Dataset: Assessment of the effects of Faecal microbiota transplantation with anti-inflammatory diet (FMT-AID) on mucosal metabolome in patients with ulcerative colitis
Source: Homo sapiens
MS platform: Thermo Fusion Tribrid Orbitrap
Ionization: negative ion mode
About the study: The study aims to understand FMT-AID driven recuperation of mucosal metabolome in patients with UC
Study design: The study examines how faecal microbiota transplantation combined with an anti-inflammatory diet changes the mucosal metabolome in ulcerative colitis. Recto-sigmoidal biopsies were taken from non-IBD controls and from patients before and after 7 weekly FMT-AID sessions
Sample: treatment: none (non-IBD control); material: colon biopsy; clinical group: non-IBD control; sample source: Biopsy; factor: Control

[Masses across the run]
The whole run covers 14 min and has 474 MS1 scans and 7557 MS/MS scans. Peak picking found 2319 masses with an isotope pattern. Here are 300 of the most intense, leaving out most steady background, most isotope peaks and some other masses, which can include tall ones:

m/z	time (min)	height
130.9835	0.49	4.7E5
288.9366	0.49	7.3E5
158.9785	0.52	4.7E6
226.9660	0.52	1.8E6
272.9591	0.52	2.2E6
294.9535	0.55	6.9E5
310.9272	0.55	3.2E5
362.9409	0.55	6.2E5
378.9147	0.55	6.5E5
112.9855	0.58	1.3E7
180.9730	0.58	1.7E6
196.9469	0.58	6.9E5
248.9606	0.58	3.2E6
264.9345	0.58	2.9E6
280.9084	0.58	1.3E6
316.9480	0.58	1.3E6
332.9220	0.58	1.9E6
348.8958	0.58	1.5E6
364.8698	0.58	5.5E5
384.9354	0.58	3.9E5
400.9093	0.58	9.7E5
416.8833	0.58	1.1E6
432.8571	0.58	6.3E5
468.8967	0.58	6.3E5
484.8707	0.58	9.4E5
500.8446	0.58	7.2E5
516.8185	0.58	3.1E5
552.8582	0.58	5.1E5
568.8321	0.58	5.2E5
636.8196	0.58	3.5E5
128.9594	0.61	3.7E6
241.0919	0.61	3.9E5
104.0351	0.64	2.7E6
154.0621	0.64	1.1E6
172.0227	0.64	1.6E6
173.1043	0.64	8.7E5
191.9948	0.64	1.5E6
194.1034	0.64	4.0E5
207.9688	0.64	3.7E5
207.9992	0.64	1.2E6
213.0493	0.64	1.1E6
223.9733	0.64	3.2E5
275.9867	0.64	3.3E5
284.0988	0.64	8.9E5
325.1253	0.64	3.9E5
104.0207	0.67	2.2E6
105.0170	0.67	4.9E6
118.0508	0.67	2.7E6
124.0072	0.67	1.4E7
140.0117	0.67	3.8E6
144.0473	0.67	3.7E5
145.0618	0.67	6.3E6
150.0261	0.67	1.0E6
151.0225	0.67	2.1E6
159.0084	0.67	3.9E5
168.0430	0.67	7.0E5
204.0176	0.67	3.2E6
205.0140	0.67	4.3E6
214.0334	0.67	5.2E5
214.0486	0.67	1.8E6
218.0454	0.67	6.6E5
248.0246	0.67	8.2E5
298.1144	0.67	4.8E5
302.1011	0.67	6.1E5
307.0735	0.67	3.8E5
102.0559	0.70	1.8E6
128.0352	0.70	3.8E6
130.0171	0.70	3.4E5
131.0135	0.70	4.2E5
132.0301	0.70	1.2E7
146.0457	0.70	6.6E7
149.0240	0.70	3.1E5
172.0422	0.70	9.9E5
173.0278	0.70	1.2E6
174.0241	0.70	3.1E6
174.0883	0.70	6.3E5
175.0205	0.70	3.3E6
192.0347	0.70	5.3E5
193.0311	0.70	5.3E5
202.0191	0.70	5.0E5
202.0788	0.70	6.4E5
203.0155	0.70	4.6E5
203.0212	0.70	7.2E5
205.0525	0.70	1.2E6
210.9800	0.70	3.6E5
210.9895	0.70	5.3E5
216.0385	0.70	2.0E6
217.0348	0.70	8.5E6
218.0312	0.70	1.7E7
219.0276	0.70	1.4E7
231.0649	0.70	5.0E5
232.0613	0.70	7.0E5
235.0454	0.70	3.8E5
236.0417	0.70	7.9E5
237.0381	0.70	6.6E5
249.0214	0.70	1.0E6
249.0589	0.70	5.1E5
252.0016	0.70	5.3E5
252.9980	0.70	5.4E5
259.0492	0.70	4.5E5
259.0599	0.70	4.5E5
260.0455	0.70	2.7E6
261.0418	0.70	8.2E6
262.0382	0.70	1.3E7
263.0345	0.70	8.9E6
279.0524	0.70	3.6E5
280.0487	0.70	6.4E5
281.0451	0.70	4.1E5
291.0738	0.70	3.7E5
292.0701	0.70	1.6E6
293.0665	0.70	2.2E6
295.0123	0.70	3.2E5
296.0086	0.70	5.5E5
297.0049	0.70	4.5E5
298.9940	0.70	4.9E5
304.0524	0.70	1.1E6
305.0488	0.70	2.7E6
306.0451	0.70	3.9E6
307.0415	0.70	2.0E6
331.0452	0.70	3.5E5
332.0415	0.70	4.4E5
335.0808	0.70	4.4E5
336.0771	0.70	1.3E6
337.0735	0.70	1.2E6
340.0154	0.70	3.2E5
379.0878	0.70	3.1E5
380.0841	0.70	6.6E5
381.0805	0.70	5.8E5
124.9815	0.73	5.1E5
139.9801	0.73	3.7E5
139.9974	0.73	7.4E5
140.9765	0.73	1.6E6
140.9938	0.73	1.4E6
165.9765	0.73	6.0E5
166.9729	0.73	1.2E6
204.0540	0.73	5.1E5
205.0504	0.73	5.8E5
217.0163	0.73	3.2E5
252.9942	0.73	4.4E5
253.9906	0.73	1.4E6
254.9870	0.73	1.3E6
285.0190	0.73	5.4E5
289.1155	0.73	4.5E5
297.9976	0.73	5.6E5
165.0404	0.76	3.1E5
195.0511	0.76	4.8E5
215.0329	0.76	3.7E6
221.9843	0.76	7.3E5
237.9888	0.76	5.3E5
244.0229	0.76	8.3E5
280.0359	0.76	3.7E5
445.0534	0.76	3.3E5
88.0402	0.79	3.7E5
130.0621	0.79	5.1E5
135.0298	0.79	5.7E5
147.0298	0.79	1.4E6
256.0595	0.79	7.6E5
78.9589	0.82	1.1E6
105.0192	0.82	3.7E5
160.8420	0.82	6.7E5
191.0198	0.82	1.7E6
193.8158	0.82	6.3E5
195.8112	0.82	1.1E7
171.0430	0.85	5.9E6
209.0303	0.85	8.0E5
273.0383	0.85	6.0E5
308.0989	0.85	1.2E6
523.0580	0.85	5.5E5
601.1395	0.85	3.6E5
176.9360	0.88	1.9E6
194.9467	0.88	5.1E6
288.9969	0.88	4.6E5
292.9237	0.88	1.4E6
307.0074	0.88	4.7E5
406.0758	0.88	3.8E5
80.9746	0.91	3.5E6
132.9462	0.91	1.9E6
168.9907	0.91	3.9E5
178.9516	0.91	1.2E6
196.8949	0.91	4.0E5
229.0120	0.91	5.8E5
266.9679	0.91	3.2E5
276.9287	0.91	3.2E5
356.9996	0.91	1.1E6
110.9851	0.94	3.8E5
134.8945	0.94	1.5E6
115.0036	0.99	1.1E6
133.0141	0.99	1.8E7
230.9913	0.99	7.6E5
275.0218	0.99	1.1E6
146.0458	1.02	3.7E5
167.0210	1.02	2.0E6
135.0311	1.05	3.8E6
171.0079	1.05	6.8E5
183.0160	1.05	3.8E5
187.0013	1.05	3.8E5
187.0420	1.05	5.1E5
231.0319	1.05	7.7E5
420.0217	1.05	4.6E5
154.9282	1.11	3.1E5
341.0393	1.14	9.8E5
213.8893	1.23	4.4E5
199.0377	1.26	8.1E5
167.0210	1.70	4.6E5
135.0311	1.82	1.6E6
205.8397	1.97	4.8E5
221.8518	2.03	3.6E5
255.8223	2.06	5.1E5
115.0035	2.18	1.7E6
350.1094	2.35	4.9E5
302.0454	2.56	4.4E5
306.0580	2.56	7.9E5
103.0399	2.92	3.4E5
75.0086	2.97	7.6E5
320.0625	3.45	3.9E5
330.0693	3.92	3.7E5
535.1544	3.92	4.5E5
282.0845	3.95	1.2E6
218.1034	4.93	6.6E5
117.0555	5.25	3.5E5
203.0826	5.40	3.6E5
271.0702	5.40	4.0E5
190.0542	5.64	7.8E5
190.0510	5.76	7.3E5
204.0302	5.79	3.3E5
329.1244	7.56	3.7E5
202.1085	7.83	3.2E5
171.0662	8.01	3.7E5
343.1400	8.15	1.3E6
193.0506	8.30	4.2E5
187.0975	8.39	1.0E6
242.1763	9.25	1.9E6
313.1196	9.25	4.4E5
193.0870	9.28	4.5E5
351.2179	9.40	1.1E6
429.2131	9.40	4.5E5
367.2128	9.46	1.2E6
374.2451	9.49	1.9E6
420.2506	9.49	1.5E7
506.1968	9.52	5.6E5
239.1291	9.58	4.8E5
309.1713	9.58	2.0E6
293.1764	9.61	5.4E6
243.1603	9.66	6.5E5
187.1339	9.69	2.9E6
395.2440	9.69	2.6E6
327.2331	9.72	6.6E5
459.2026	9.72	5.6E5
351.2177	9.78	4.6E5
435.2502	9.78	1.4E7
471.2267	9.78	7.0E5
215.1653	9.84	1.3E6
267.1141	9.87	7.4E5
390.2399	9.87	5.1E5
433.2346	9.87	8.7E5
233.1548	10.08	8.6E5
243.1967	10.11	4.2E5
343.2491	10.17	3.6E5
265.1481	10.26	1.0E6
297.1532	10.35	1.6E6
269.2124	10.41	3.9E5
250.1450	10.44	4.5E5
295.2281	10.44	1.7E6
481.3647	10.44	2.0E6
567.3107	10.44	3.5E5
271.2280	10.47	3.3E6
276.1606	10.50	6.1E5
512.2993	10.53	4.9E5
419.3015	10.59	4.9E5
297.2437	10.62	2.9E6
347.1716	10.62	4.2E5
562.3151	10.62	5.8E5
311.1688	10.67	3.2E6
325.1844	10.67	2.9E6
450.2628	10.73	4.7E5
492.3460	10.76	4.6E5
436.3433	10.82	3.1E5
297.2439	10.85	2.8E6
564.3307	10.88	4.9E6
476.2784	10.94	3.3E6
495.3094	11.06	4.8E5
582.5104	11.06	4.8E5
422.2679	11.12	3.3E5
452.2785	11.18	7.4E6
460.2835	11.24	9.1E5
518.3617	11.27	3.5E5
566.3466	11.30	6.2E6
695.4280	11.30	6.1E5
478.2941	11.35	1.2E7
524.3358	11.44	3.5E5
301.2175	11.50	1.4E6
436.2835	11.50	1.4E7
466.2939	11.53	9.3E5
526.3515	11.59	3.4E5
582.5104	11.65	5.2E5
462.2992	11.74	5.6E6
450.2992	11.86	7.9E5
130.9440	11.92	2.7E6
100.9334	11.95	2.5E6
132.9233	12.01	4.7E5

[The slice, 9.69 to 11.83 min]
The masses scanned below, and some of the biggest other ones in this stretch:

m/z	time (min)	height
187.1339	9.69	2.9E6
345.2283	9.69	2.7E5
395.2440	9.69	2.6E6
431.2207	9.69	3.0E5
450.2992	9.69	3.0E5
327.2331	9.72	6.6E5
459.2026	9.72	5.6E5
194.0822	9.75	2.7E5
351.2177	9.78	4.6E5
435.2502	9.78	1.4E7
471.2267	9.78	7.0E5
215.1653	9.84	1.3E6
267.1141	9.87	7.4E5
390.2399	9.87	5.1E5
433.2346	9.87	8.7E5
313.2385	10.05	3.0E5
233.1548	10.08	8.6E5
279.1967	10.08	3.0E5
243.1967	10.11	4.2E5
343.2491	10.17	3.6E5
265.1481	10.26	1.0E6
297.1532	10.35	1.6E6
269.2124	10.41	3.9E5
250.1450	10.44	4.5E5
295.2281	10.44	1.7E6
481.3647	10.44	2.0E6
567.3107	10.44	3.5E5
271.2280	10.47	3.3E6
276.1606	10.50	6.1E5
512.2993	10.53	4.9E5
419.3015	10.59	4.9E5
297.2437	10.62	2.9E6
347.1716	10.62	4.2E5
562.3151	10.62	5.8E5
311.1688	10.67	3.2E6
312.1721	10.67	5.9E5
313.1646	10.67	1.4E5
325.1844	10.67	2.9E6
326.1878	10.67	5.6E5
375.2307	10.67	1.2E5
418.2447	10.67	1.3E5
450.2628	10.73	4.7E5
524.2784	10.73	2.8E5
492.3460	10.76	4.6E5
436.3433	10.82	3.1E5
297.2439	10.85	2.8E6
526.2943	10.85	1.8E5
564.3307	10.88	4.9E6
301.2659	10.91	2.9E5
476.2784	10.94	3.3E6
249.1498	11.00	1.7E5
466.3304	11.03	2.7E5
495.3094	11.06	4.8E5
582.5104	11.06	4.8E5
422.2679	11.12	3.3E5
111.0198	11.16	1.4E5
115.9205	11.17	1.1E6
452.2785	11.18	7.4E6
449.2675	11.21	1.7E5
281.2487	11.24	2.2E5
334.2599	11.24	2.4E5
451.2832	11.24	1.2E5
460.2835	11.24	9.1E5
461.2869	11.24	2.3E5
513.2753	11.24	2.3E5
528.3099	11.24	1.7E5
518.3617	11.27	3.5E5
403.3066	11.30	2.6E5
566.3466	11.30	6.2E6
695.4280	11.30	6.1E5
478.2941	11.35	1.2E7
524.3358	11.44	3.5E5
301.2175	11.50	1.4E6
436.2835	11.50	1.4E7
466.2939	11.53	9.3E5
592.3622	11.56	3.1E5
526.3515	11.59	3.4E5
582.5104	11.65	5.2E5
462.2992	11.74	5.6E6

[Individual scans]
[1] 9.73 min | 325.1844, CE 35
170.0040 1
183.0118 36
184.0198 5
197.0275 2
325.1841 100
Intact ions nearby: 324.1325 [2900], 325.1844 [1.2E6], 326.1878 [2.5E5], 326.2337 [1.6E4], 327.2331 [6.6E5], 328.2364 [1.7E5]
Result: Ion formula C18H29O3S-; adduct and structure open. (p = 1.00). Likely class: Benzene and substituted derivatives.
Peaks: 325.1841: C18H29O3S- (precursor); 197.0275: C9H9O3S-; 184.0198: C8H8O3S-•; 183.0118: C8H7O3S-

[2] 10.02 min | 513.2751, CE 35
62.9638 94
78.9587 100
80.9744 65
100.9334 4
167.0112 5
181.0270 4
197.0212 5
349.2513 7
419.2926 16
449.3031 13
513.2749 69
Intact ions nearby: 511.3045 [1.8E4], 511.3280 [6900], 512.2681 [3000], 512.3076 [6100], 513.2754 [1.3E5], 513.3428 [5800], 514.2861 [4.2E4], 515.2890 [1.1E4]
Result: Tentative formulas, best first: C23H47O8P2- 0.84. If right, neutral C23H48O8P2, [M-H]-. Under C23H47O8P2-: assigned product ions: 419.2926 C22H44O5P-, 349.2513 C18H38O4P-, 167.0112 C4H8O5P-, 80.9744 H2O3P-, 78.9587 O3P-.

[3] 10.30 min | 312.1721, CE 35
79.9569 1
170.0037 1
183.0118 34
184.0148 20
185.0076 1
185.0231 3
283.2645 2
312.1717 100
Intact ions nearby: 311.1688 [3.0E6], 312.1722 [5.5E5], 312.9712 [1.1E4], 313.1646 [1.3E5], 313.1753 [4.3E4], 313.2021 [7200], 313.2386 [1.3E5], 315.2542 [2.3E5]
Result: Ion C17H27O3S-, likely [M-H]- of C17H28O3S; structure open. (p = 0.93) Likely class: Benzene and substituted derivatives. What was isolated is the M+1 isotope of that ion.

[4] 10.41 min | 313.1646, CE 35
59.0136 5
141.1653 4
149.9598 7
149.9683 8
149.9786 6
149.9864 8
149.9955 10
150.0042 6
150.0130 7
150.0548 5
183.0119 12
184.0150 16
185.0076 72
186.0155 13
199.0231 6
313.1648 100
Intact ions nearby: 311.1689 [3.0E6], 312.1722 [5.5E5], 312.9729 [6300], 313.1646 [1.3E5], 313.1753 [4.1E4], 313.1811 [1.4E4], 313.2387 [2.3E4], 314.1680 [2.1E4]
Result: Ion formula probably C17H27O3S-. What was isolated is the M+2 isotope of that ion.

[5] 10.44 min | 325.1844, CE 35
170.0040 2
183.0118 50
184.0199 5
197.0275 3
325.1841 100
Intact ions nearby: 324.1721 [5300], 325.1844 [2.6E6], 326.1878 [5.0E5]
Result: Tentatively 4-dodecan-6-ylbenzenesulfonic acid, CCCCCCC(CCCCC)c1ccc(S(=O)(=O)O)cc1 or a related isomer (C18H30O3S, [M-H]-). (p = 0.52). Likely class: Benzene and substituted derivatives.
Peaks: 325.1841: C18H29O3S- (precursor); 197.0275: C9H9O3S-; 184.0199: C8H8O3S-•; 183.0118: C8H7O3S-

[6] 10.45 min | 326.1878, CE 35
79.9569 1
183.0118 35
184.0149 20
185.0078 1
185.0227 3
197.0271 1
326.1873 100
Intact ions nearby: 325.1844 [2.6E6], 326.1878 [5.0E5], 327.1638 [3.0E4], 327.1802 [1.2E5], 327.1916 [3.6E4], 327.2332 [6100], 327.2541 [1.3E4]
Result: Tentatively 4-dodecan-6-ylbenzenesulfonic acid, CCCCCCC(CCCCC)c1ccc(S(=O)(=O)O)cc1 or a related isomer (C18H30O3S, [M-H]-). (p = 0.51) Likely class: Benzene and substituted derivatives. What was isolated is the M+1 isotope of that ion.

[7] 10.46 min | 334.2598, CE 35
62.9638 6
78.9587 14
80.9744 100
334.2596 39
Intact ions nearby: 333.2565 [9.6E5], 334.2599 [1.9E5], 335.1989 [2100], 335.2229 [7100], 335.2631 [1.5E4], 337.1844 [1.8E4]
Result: Ion C18H38O3P-, likely [M-H]- of C18H39O3P; structure open. What was isolated is the M+1 isotope of that ion. (p = 0.88)

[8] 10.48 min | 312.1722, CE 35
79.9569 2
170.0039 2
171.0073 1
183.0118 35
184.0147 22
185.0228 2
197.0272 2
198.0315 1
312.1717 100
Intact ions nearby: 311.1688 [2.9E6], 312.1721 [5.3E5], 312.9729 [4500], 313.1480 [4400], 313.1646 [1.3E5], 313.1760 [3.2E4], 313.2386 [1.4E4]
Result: Ion C17H27O3S-, likely [M-H]- of C17H28O3S; structure open. (p = 0.93) Likely class: Benzene and substituted derivatives. What was isolated is the M+1 isotope of that ion.

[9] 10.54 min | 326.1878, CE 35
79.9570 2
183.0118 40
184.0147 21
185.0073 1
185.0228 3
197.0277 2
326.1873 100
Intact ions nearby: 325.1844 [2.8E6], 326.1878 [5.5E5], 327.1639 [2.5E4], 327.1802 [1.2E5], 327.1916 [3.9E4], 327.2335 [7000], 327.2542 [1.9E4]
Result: Tentatively 4-dodecan-6-ylbenzenesulfonic acid, CCCCCCC(CCCCC)c1ccc(S(=O)(=O)O)cc1 or a related isomer (C18H30O3S, [M-H]-). (p = 0.51) Likely class: Benzene and substituted derivatives. What was isolated is the M+1 isotope of that ion.

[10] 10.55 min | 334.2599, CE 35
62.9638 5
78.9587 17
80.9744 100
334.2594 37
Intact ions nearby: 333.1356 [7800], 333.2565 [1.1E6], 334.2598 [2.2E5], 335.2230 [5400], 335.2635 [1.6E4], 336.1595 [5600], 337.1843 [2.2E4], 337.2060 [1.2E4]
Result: Ion C18H38O3P-, likely [M-H]- of C18H39O3P; structure open. What was isolated is the M+1 isotope of that ion. (p = 0.88)

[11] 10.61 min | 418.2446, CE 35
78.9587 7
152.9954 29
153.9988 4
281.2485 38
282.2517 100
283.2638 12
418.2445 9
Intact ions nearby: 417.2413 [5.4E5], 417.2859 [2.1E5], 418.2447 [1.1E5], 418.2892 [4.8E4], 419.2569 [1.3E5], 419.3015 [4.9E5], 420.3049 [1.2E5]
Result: Ion formula probably C21H38O6P-. What was isolated is the M+1 isotope of that ion.

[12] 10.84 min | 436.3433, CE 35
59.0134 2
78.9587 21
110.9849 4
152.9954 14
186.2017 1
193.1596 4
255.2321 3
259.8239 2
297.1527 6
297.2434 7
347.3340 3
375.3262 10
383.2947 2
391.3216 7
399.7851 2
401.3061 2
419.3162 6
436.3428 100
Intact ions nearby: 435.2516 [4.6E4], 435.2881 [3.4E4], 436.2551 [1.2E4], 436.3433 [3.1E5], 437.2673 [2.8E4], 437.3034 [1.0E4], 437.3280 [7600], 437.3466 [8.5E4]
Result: Precursor loses NH3 to 419.3162, CH3NO to 391.3216.

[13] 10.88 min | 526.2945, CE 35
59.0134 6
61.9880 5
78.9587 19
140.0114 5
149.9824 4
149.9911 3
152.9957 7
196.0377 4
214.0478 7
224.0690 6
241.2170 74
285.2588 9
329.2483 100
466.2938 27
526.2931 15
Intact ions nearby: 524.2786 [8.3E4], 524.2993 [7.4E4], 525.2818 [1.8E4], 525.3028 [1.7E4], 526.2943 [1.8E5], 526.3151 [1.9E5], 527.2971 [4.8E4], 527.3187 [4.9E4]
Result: Tentatively the lipid LPE 22:5 (C27H46NO7P, [M-H]-). This scan alone may not settle the call. (p = 0.68) The spectrum may be mixed.
Peaks: 526.2931: C27H45NO7P- (precursor); 329.2483: C22H33O2-; 285.2588: C21H33-; 241.2170: C15H29O2-; 224.0690: C7H15NO5P-; 214.0478: C5H13NO6P-; 152.9957: C3H6O5P-; 140.0114: C2H7NO4P-; 78.9587: O3P-; 59.0134: C2H3O2-

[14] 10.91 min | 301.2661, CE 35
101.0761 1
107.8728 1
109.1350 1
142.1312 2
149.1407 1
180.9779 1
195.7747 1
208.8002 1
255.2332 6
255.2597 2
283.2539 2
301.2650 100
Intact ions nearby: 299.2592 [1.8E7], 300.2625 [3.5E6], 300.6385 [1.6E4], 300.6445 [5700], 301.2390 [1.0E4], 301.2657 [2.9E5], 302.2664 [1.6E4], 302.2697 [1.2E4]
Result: Precursor loses H2O to 283.2539, CH2O2 to 255.2597.

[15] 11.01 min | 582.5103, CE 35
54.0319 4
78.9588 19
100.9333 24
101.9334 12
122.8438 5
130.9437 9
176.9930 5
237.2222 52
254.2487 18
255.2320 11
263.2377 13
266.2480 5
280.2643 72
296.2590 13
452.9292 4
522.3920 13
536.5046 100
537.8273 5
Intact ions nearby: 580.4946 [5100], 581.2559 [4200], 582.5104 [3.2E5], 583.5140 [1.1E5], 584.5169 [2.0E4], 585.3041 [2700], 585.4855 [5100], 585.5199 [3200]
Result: Ion formula C35H68NO5-; adduct and structure open. (p = 1.00). Likely class: Sphingolipids.
Peaks: 536.5046: C34H66NO3- (loss of CH2O2); 296.2590: C18H34NO2-; 280.2643: C18H34NO-; 266.2480: C17H32NO-; 263.2377: C18H31O-; 255.2320: C16H31O2-; 254.2487: C16H32NO-; 237.2222: C16H29O-

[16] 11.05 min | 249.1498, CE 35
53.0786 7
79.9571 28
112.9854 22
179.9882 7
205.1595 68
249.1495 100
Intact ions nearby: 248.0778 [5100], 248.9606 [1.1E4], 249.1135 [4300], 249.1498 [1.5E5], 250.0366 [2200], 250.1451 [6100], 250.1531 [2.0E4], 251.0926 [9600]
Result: Ion C15H21O3-, likely [M-H]- of C15H22O3; structure open. (p = 0.98).
Possible structures for C15H22O3 [M-H]- (probability): 3,5-Di-Tert-Butyl-4-Hydroxybenzoic Acid, CC(C)(C)c1cc(C(=O)O)cc(C(C)(C)C)c1O, p=24%; 3,5-ditert-butyl-2-hydroxybenzoic acid, CC(C)(C)c1cc(C(=O)O)c(O)c(C(C)(C)C)c1, p=6%; something else, p=70%
Peaks: 249.1495: C15H21O3- (precursor); 205.1595: C14H21O- (loss of CO2)

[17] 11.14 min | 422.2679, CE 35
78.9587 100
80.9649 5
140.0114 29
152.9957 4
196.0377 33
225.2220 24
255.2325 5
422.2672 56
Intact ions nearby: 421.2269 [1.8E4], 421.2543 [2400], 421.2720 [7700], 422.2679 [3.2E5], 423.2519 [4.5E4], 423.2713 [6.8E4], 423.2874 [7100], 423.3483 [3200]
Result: Ion formula C20H41NO6P-; adduct and structure open. (p = 1.00). Likely class: Glycerophospholipids.
Peaks: 422.2672: C20H41NO6P- (precursor); 255.2325: C16H31O2-; 225.2220: C15H29O-; 196.0377: C5H11NO5P-; 152.9957: C3H6O5P-; 140.0114: C2H7NO4P-; 78.9587: O3P-

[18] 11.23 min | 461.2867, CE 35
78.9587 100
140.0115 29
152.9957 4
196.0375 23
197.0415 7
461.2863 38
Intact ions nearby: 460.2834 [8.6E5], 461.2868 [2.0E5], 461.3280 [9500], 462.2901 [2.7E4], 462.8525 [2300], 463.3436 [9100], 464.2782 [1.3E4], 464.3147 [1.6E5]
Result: Tentatively the lipid LPE O-18:3 (C23H44NO6P, [M-H]-). What was isolated is the M+1 isotope of that ion. (p = 0.56)

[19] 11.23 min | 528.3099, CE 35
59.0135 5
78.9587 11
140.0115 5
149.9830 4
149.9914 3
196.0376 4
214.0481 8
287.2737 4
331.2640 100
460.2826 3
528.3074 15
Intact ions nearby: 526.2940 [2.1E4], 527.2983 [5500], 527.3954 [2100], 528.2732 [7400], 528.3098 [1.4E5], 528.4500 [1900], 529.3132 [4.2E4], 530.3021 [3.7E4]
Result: Fragments are those of a lysophosphatidylethanolamine. Mass fits LPE 22:4, C27H48NO7P, as [M-H]-.
Peaks: 528.3074: C27H47NO7P- (precursor); 331.2640: C22H35O2-; 287.2737: C21H35-; 214.0481: C5H13NO6P-; 140.0115: C2H7NO4P-; 78.9587: O3P-; 59.0135: C2H3O2-

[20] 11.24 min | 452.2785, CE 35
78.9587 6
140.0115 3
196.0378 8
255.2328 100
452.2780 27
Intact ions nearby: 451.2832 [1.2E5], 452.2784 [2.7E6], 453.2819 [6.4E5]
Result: Level 3: LPE 16:0 | C21H44NO7P | [M-H]-.
Peaks: 452.2780: C21H43NO7P- (precursor); 255.2328: C16H31O2-; 196.0378: C5H11NO5P-; 78.9587: O3P-

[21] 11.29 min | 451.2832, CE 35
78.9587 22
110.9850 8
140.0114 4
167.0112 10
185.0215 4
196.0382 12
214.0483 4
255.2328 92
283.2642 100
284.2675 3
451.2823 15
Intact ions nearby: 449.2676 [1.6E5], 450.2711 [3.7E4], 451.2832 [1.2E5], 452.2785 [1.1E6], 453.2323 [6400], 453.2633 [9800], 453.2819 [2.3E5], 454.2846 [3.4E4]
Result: Ion formula C22H44O7P-; adduct and structure open. (p = 0.99). Likely class: Glycerophospholipids.
Peaks: 451.2823: C22H44O7P- (precursor); 283.2642: C18H35O2-; 255.2328: C16H31O2-; 185.0215: C4H10O6P-; 167.0112: C4H8O5P-; 110.9850: CH4O4P-; 78.9587: O3P-

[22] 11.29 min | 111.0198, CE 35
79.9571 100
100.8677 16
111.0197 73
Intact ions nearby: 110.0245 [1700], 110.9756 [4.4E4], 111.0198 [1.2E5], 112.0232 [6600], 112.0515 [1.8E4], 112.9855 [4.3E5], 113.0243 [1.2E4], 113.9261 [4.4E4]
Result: Reads as inorganic or metal-containing ion. This scan alone may not settle the call. (p = 0.78)

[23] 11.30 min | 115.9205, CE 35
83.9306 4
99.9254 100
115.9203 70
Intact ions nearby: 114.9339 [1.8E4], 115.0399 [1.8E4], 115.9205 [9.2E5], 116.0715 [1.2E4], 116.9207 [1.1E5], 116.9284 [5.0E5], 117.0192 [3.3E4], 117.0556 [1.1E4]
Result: Reads as inorganic or metal-containing ion. (p = 0.65)

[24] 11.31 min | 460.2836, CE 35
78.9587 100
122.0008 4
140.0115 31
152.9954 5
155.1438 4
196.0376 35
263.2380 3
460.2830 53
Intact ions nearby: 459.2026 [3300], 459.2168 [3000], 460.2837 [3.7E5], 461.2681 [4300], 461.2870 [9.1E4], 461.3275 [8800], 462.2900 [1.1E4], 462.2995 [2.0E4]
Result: Tentatively the lipid LPE O-18:3 (C23H44NO6P, [M-H]-). (p = 0.61).
Peaks: 460.2830: C23H43NO6P- (precursor); 196.0376: C5H11NO5P-; 152.9954: C3H6O5P-; 140.0115: C2H7NO4P-; 78.9587: O3P-

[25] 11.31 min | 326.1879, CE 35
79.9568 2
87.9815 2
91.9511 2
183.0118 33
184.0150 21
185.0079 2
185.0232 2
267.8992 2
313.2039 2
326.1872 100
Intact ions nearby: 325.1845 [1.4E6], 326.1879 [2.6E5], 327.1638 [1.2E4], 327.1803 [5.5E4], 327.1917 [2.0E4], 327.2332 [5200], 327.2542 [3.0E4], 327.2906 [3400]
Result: Tentatively 4-dodecan-6-ylbenzenesulfonic acid, CCCCCCC(CCCCC)c1ccc(S(=O)(=O)O)cc1 or a related isomer (C18H30O3S, [M-H]-). (p = 0.51) Likely class: Benzene and substituted derivatives. What was isolated is the M+1 isotope of that ion.

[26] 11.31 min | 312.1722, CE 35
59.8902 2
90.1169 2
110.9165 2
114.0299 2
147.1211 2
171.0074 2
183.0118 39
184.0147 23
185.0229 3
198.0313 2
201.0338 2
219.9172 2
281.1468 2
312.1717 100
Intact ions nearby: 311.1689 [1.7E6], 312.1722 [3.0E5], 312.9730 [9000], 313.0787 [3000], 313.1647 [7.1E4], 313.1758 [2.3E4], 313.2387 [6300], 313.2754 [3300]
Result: Ion C17H27O3S-, likely [M-H]- of C17H28O3S; structure open. (p = 0.93) Likely class: Benzene and substituted derivatives. What was isolated is the M+1 isotope of that ion.

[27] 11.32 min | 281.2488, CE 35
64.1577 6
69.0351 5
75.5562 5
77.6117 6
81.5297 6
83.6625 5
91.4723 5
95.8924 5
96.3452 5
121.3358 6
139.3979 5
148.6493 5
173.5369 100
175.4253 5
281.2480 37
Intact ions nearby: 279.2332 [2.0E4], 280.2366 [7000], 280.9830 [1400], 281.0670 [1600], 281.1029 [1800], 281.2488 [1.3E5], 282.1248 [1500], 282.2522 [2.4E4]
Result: Ion formula probably C18H33O2-. This scan alone may not settle the call. Much of the strong signal is not assigned to this ion.

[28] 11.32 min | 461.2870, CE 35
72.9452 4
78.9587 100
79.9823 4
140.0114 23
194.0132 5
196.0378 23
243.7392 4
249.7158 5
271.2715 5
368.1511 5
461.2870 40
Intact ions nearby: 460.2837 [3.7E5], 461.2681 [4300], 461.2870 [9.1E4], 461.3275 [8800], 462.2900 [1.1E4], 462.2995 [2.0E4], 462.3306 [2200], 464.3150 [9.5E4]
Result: Tentatively the lipid LPE O-18:3 (C23H44NO6P, [M-H]-). What was isolated is the M+1 isotope of that ion. (p = 0.56)

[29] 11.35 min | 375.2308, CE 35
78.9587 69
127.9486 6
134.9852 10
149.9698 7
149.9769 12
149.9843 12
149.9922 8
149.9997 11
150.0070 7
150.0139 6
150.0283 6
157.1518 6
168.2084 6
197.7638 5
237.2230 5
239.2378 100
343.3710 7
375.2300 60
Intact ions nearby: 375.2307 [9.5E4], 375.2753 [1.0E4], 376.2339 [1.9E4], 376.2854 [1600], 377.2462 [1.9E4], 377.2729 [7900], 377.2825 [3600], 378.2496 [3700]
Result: Tentative formulas, best first: C19H36O5P- 0.51. If right, neutral C19H37O5P, [M-H]-. Under C19H36O5P-: fragment formulas: 239.2378 C16H31O-, 134.9852 C3H4O4P-, 78.9587 O3P-.

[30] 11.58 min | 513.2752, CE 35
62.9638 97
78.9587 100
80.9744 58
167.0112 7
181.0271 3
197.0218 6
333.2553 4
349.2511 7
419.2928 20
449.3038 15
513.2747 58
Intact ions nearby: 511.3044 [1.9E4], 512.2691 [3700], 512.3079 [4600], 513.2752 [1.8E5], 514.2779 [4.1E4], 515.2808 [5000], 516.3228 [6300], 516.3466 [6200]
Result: Level 4: C23H47O8P2-.
Peaks: 513.2747: C23H47O8P2- (precursor); 419.2928: C22H44O5P- (loss of CH3O3P); 349.2511: C18H38O4P-; 167.0112: C4H8O5P-; 80.9744: H2O3P-; 78.9587: O3P-

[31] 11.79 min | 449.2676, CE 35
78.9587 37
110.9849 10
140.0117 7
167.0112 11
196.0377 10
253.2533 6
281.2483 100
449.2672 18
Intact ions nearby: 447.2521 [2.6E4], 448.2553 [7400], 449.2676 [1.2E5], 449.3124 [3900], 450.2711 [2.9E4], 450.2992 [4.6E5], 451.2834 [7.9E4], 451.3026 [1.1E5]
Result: Ion formula C22H42O7P-; adduct and structure open. (p = 0.99). Likely class: Glycerophospholipids.
Peaks: 449.2672: C22H42O7P- (precursor); 281.2483: C18H33O2-; 253.2533: C17H33O-; 167.0112: C4H8O5P-; 110.9849: CH4O4P-; 78.9587: O3P-

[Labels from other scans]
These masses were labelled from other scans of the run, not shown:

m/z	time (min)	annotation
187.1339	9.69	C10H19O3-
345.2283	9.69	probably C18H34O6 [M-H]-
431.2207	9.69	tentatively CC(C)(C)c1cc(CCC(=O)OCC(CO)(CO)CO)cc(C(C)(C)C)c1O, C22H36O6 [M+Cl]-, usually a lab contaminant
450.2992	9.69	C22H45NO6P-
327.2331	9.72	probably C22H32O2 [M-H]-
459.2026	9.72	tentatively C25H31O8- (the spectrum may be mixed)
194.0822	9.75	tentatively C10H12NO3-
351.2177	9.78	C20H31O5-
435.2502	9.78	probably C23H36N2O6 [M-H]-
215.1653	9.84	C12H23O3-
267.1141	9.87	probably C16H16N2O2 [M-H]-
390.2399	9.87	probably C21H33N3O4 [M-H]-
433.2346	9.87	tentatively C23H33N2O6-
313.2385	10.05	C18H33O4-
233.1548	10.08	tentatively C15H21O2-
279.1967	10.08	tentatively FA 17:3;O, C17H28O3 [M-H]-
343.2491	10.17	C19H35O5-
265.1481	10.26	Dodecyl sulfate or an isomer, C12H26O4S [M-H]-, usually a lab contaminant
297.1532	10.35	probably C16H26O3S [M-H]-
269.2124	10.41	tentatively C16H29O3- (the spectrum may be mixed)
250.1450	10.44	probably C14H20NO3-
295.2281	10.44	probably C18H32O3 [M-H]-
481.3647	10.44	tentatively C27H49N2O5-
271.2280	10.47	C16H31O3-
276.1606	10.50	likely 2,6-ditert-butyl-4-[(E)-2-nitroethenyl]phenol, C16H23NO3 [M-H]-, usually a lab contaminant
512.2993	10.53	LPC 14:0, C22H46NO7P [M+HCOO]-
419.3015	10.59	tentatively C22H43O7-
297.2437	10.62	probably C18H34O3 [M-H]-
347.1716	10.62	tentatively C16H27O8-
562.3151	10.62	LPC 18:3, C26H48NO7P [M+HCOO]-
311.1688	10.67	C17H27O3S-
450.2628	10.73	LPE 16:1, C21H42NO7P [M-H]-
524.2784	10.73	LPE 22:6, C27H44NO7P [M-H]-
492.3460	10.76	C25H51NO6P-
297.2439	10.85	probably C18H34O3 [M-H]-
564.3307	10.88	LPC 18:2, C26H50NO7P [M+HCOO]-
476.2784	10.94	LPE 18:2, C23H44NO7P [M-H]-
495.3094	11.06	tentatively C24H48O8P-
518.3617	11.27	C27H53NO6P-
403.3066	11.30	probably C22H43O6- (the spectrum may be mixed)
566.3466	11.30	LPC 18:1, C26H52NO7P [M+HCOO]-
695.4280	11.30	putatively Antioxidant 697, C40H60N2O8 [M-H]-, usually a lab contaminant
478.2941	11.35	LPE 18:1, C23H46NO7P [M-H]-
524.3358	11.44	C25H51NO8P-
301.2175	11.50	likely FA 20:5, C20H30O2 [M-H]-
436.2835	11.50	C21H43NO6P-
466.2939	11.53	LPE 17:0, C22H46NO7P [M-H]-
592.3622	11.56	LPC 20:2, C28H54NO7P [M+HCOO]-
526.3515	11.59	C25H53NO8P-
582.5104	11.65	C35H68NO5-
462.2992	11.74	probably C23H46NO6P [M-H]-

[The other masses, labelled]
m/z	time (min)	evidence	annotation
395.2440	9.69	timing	probably [M-H]- of the molecule that gives 431.2207 (C22H36O6), usually a lab contaminant
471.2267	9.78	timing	probably [M+Cl]- of the molecule that gives 435.2502 (C23H36N2O6)
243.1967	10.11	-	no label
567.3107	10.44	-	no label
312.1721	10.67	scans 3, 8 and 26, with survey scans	probably an isotope peak of 311.1688
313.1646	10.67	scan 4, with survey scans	probably an isotope peak of 311.1688
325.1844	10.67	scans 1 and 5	tentatively 4-dodecan-6-ylbenzenesulfonic acid or an isomer, C18H30O3S [M-H]-, usually a lab contaminant
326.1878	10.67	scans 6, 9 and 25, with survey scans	probably an isotope peak of 325.1844
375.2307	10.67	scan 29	no label
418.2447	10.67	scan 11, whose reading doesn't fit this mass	no label
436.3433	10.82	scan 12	no label
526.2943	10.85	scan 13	tentatively LPE 22:5, C27H46NO7P [M-H]- (the spectrum may be mixed)
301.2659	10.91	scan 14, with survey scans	probably an isotope peak of 299.2593
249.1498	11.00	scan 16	probably C15H22O3 [M-H]-
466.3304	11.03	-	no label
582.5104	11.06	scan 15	C35H68NO5-
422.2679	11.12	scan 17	C20H41NO6P-
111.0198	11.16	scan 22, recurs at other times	probably an inorganic or metal-containing ion (perhaps background, or a peak's tail)
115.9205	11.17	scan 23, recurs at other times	probably an inorganic or metal-containing ion (perhaps background, or a peak's tail)
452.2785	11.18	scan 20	LPE 16:0, C21H44NO7P [M-H]-
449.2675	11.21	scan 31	C22H42O7P-
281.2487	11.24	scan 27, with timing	C18H33O2-, probably an in-source fragment of the molecule that gives 449.2675 (C22H42O7P-)
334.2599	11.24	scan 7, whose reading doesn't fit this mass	no label
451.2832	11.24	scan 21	C22H44O7P-
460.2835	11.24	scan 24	tentatively LPE O-18:3, C23H44NO6P [M-H]-
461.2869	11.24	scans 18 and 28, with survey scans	probably an isotope peak of 460.2835
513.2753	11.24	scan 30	C23H47O8P2-
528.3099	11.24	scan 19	LPE 22:4, C27H48NO7P [M-H]-

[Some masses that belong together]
- At 9.69 min, 2 masses probably come from one molecule, tentatively CC(C)(C)c1cc(CCC(=O)OCC(CO)(CO)CO)cc(C(C)(C)C)c1O (C22H36O6), usually a lab contaminant: 431.2207 [M+Cl]- and 395.2440 [M-H]-.
- At 9.78 min, 2 masses probably come from one molecule, C23H36N2O6: 435.2502 [M-H]- and 471.2267 [M+Cl]-.